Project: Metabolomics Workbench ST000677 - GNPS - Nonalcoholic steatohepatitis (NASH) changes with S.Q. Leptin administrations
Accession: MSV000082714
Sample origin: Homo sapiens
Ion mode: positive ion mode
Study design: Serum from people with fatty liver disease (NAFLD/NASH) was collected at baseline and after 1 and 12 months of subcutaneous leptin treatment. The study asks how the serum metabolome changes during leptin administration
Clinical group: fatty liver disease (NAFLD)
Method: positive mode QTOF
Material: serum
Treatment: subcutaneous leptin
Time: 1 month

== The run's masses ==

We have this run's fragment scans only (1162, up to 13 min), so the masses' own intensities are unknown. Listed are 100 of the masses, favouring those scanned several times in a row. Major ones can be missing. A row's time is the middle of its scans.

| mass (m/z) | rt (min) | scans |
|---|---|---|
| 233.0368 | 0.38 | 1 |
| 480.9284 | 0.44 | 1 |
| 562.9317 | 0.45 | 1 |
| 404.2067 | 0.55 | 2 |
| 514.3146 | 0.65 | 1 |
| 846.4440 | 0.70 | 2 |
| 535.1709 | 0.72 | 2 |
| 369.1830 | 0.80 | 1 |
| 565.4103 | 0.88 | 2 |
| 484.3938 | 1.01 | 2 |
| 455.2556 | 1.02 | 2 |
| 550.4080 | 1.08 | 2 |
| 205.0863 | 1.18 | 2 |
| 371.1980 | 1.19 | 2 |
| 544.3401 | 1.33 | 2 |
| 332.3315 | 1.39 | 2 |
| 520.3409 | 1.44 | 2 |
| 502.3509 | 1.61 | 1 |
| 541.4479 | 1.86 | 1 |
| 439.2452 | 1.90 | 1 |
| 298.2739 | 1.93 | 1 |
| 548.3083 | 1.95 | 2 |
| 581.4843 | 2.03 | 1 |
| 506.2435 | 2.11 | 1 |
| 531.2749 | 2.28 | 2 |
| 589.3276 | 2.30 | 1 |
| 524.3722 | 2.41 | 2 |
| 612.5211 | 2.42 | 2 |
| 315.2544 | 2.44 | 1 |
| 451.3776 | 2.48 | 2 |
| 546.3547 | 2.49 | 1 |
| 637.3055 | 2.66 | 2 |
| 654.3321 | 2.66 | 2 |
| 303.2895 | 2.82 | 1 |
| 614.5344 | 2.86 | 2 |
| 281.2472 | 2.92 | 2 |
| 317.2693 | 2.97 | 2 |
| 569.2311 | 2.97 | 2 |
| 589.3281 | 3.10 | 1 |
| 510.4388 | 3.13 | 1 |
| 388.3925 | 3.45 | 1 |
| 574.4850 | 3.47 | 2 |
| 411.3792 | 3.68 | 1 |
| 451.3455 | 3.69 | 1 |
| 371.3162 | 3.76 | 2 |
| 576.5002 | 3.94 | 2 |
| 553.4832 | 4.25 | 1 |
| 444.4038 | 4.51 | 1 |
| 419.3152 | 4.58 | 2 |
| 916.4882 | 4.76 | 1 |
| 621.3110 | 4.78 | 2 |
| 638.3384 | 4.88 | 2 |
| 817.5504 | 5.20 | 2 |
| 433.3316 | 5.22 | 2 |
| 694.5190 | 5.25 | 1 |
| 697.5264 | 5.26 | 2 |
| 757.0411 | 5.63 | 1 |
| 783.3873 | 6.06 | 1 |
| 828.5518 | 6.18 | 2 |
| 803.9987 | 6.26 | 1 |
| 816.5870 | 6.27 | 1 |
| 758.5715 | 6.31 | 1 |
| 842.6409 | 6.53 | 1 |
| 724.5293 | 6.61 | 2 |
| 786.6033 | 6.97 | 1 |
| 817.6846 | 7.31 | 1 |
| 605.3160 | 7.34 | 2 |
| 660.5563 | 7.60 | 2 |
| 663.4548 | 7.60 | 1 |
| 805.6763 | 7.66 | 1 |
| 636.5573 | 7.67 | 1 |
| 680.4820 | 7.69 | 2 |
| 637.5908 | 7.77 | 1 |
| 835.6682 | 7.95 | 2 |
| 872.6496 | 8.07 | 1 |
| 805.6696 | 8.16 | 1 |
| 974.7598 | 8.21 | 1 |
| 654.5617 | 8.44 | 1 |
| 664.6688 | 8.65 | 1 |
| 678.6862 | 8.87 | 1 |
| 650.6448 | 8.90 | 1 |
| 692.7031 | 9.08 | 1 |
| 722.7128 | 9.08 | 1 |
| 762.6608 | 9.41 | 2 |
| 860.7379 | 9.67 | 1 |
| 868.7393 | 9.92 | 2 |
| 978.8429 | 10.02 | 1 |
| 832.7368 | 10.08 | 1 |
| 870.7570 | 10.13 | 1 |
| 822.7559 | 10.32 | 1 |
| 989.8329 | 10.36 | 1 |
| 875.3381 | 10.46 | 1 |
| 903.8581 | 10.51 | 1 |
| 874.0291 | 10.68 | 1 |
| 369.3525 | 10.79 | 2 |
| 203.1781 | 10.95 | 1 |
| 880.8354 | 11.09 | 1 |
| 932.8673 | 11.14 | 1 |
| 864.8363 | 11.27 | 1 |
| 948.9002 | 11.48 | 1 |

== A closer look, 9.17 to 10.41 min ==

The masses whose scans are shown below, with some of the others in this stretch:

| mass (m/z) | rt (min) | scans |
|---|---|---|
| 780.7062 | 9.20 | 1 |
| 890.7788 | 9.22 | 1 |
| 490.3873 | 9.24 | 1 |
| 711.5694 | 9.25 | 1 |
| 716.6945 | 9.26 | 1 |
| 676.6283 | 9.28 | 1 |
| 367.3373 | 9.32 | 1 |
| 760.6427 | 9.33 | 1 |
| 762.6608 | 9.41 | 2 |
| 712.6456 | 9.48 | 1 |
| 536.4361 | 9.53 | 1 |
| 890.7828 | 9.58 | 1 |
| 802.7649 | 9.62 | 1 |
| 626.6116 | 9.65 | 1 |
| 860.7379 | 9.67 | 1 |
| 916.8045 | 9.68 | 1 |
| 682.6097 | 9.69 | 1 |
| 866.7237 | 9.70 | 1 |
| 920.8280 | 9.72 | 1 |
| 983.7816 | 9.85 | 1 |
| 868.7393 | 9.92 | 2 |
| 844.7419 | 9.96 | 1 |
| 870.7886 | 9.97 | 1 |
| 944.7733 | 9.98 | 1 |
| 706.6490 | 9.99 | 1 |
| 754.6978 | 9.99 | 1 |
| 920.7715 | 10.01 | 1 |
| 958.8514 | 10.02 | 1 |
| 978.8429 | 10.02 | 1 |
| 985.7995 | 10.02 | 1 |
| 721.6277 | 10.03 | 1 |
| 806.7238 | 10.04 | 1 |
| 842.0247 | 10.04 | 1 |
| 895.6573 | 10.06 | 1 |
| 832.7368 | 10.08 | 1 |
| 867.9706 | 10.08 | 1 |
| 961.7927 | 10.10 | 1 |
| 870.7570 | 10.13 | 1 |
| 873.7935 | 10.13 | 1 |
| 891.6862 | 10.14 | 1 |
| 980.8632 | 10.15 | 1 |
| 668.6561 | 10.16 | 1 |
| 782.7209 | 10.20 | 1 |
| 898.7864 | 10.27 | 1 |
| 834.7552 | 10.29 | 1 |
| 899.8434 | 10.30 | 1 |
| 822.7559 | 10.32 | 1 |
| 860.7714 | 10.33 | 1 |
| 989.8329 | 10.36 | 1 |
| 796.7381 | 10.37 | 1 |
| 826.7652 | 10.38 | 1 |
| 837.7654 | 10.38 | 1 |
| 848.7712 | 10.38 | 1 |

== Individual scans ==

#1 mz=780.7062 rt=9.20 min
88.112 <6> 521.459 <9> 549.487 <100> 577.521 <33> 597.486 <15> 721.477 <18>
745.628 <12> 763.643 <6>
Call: Ion formula probably C48H94NO6+.
Peaks: 577.521 = C37H69O4+; 549.487 = C35H65O4+; 521.459 = C33H61O4+

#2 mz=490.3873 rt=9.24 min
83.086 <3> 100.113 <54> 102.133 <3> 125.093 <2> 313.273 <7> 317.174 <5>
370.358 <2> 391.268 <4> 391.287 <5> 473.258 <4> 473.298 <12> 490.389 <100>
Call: Ion formula probably C30H52NO4+. Estimated probability 0.51. Likely class: Steroids and steroid derivatives.
Peaks: 490.389 = C30H52NO4+ (precursor); 313.273 = C19H37O3+ (loss of C11H15NO); 100.113 = C6H14N+; 83.086 = C6H11+

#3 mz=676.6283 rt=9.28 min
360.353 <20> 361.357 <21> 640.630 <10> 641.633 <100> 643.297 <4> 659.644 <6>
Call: Reads as inorganic or metal-containing ion. Estimated probability 0.80.

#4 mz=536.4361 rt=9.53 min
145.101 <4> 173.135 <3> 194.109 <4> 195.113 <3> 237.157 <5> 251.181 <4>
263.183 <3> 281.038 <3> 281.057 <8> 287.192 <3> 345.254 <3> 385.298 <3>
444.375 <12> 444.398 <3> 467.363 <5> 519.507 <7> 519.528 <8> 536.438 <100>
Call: Low-mass fragments fit 145.101 C11H13+. No formula scored well. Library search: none.

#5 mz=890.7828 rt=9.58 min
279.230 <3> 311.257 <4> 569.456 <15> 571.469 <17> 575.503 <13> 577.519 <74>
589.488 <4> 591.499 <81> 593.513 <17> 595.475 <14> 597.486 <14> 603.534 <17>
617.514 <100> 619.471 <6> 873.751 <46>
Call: Ion formula probably C55H104NO7+.
Peaks: 873.751 = C55H101O7+ (loss of NH3); 617.514 = C39H69O5+; 603.534 = C39H71O4+; 593.513 = C37H69O5+; 591.499 = C37H67O5+; 577.519 = C37H69O4+; 575.503 = C37H67O4+

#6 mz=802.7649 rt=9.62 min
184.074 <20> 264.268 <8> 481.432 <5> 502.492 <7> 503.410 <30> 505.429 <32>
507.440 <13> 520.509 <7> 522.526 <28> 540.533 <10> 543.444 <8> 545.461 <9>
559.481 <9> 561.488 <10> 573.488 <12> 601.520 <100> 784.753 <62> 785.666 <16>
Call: Ion formula probably C52H100NO4+. This scan alone may not settle the call.

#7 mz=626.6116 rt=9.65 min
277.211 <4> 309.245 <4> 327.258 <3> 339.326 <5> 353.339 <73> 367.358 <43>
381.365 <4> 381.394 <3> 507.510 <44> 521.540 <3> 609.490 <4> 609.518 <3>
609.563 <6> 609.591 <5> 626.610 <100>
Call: Ranked ion formulas (unconfirmed): C39H80NO4+ 0.41. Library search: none.

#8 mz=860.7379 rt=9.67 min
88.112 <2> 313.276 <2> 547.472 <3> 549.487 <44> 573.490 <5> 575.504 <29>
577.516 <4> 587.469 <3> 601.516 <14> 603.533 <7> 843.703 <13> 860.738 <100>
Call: Ion formula probably C53H98NO7+.
Peaks: 860.738 = C53H98NO7+ (precursor); 843.703 = C53H95O7+ (loss of NH3); 603.533 = C39H71O4+; 601.516 = C39H69O4+; 587.469 = C37H63O5+; 577.516 = C37H69O4+; 575.504 = C37H67O4+; 573.490 = C37H65O4+; 549.487 = C35H65O4+; 547.472 = C35H63O4+

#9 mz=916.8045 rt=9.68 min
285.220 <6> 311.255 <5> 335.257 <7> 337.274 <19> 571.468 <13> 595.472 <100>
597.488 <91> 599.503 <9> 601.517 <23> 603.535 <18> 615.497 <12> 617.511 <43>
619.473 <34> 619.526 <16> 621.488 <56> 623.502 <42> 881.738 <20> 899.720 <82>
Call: Ion formula C57H106NO7+; adduct and structure open.

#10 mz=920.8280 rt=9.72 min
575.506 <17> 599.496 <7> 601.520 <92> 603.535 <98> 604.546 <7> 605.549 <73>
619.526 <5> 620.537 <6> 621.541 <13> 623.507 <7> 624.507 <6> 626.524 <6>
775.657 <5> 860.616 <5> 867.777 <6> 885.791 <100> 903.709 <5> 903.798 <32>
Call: Ion formula probably C57H110NO7+.
Peaks: 903.798 = C57H107O7+ (loss of NH3); 885.791 = C57H105O6+ (loss of H2O + NH3); 867.777 = C57H103O5+ (loss of 2 H2O + NH3); 619.526 = C39H71O5+; 605.549 = C39H73O4+; 603.535 = C39H71O4+; 575.506 = C37H67O4+

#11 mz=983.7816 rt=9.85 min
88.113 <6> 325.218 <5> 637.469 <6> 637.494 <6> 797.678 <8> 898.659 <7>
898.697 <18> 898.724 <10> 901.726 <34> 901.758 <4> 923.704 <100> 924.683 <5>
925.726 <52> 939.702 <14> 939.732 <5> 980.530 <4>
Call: Ion formula probably C63H103N2O6+. Another ion of the same compound would help confirm this. Estimated probability 0.73.
Peaks: 925.726 = C61H97O6+ (loss of C2H6N2); 923.704 = C60H93NO6+•; 901.726 = C59H97O6+ (loss of C4H6N2); 898.724 = C59H96NO5+ (loss of C4H7NO); 325.218 = C22H29O2+; 88.113 = C5H14N+

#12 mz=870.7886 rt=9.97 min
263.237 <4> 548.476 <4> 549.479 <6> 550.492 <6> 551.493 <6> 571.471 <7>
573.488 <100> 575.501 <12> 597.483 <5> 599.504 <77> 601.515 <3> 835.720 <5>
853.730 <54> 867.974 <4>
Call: Ion formula probably C56H104NO5+. Another ion of the same compound would help confirm this. Estimated probability 0.72.
Peaks: 599.504 = C39H67O4+; 575.501 = C37H67O4+; 573.488 = C37H65O4+; 571.471 = C37H63O4+

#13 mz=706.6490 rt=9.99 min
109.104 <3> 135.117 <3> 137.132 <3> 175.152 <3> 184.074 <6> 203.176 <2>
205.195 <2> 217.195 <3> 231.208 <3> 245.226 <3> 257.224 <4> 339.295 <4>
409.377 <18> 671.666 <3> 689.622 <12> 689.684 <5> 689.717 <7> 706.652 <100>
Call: Losses from the precursor: NH3 to 689.622. Low-mass fragments fit 137.132 C10H17+, 135.117 C10H15+. No formula scored well. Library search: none.

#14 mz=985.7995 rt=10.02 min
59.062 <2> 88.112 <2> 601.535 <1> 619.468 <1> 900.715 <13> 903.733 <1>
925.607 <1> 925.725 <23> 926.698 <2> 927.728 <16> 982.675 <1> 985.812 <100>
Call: Ion formula probably C63H105N2O6+. Another ion of the same compound would help confirm this. Estimated probability 0.51.
Peaks: 927.728 = C60H97NO6+•; 925.725 = C61H97O6+ (loss of C2H8N2); 903.733 = C61H95N2O3+; 900.715 = C59H96O6+•; 601.535 = C43H69O+; 88.112 = C5H14N+

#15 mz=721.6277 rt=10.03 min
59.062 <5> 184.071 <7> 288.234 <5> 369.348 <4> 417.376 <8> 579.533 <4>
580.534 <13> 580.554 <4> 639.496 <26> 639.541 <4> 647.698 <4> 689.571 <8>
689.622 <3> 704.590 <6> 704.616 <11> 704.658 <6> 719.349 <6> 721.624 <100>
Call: Ion formula probably C47H81N2O3+. Another ion of the same compound would help confirm this.

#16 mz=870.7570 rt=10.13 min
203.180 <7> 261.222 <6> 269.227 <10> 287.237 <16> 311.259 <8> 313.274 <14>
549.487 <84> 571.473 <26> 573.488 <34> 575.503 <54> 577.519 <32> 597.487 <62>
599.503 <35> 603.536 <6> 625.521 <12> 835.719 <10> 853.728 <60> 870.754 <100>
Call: triacylglycerol; TG 52:5; C55H96O6; [M+NH4]+. Only the total of carbons and double bonds is known.
Peaks: 870.754 = C55H100NO6+ (precursor); 853.728 = C55H97O6+ (loss of NH3); 835.719 = C55H95O5+ (loss of H2O + NH3); 625.521 = C41H69O4+; 603.536 = C39H71O4+; 599.503 = C39H67O4+; 597.487 = C39H65O4+; 577.519 = C37H69O4+; 575.503 = C37H67O4+; 573.488 = C37H65O4+; 571.473 = C37H63O4+; 549.487 = C35H65O4+; 313.274 = C19H37O3+; 311.259 = C19H35O3+; 287.237 = C20H31O+; 269.227 = C20H29+; 261.222 = C18H29O+; 203.180 = C15H23+

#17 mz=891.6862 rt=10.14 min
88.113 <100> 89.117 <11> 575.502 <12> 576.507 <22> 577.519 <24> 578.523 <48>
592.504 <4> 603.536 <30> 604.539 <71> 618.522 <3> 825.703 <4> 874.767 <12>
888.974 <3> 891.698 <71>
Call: Comes out with scan 16, and together they fit one molecule, C55H96O6, as [M+NH4]+ there and [M+K]+ here. The ion is then C55H96KO6+.
Peaks: 604.539 = C39H72O4+•; 603.536 = C39H71O4+; 577.519 = C37H69O4+; 575.502 = C37H67O4+

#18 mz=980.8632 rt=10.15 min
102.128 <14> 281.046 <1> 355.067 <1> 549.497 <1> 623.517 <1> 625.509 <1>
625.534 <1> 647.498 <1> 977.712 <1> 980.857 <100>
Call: Ion formula probably C63H114NO6+. This scan alone may not settle the call. Estimated probability 0.72.

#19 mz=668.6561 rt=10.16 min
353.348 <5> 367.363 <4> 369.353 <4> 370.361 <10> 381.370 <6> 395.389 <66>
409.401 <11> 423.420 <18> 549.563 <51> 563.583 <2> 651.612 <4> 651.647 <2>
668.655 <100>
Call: Ranked ion formulas (unconfirmed): C42H86NO4+ 0.82. Assuming C42H86NO4+: peaks explained: 549.563 C37H73O2+, 423.420 C28H55O2+, 409.401 C27H53O2+, 395.389 C26H51O2+, 381.370 C25H49O2+. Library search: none.

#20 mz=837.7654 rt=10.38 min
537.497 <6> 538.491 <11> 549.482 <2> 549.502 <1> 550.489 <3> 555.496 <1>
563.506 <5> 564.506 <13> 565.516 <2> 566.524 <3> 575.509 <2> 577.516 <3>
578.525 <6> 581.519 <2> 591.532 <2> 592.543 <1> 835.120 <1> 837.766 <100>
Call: Ion formula C51H101N2O6+; adduct and structure open. Another ion of the same compound would help confirm this.

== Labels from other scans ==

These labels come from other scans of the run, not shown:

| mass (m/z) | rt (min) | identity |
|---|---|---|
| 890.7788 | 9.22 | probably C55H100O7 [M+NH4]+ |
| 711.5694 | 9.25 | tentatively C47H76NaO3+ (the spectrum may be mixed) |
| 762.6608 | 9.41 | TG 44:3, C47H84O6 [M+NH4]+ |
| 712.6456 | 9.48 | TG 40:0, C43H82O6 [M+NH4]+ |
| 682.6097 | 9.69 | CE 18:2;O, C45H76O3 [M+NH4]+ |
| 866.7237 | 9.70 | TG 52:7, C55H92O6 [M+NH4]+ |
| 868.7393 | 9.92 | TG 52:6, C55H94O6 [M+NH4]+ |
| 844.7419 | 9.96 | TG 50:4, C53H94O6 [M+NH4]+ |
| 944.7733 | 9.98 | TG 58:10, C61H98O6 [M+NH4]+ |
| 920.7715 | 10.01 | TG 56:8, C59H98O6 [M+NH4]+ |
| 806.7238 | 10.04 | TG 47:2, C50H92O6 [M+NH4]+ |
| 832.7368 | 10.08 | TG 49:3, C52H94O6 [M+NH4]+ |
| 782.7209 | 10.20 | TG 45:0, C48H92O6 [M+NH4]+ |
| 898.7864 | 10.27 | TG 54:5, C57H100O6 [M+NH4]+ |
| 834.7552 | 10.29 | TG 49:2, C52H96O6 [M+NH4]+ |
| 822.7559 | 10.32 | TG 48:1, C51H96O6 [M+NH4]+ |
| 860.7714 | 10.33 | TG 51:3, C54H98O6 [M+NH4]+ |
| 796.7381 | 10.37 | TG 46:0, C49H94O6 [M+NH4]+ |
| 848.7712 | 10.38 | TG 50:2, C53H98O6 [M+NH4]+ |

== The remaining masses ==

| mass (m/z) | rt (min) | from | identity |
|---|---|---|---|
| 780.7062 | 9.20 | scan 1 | tentatively C48H94NO6+ |
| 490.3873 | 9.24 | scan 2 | tentatively C30H52NO4+ |
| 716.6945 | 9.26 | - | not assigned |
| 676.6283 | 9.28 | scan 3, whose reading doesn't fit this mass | not assigned |
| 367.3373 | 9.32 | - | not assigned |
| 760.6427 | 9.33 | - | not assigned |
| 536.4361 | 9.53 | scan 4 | not assigned |
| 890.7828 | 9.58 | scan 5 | tentatively C55H104NO7+ |
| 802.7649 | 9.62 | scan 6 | tentatively C52H100NO4+ |
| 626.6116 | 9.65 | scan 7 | not assigned |
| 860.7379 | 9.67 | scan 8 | tentatively C53H98NO7+ |
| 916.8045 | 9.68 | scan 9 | probably C57H106NO7+ |
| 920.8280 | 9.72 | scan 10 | tentatively C57H110NO7+ |
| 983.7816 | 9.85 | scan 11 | tentatively C63H103N2O6+ |
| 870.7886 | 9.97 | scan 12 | tentatively C56H104NO5+ |
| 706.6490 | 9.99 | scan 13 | not assigned |
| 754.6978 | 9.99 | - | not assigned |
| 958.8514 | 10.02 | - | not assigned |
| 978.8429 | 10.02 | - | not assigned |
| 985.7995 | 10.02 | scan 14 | tentatively C63H105N2O6+ |
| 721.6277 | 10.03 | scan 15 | tentatively C47H81N2O3+ |
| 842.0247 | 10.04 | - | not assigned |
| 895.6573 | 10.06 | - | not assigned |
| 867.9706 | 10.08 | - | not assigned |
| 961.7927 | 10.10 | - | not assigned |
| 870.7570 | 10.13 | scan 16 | TG 52:5, C55H96O6 [M+NH4]+ |
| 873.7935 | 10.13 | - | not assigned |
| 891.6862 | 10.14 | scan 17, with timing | probably [M+K]+ of the molecule that gives 870.7570 (TG 52:5) |
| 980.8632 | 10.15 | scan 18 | tentatively C63H114NO6+ |
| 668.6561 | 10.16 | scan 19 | not assigned |
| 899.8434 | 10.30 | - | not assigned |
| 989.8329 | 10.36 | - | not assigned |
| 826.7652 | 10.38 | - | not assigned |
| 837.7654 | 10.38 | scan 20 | probably C51H101N2O6+ |

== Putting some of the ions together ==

- At 10.13 min, 2 masses probably come from one molecule, TG 52:5 (C55H96O6): 870.7570 [M+NH4]+ and 891.6862 [M+K]+.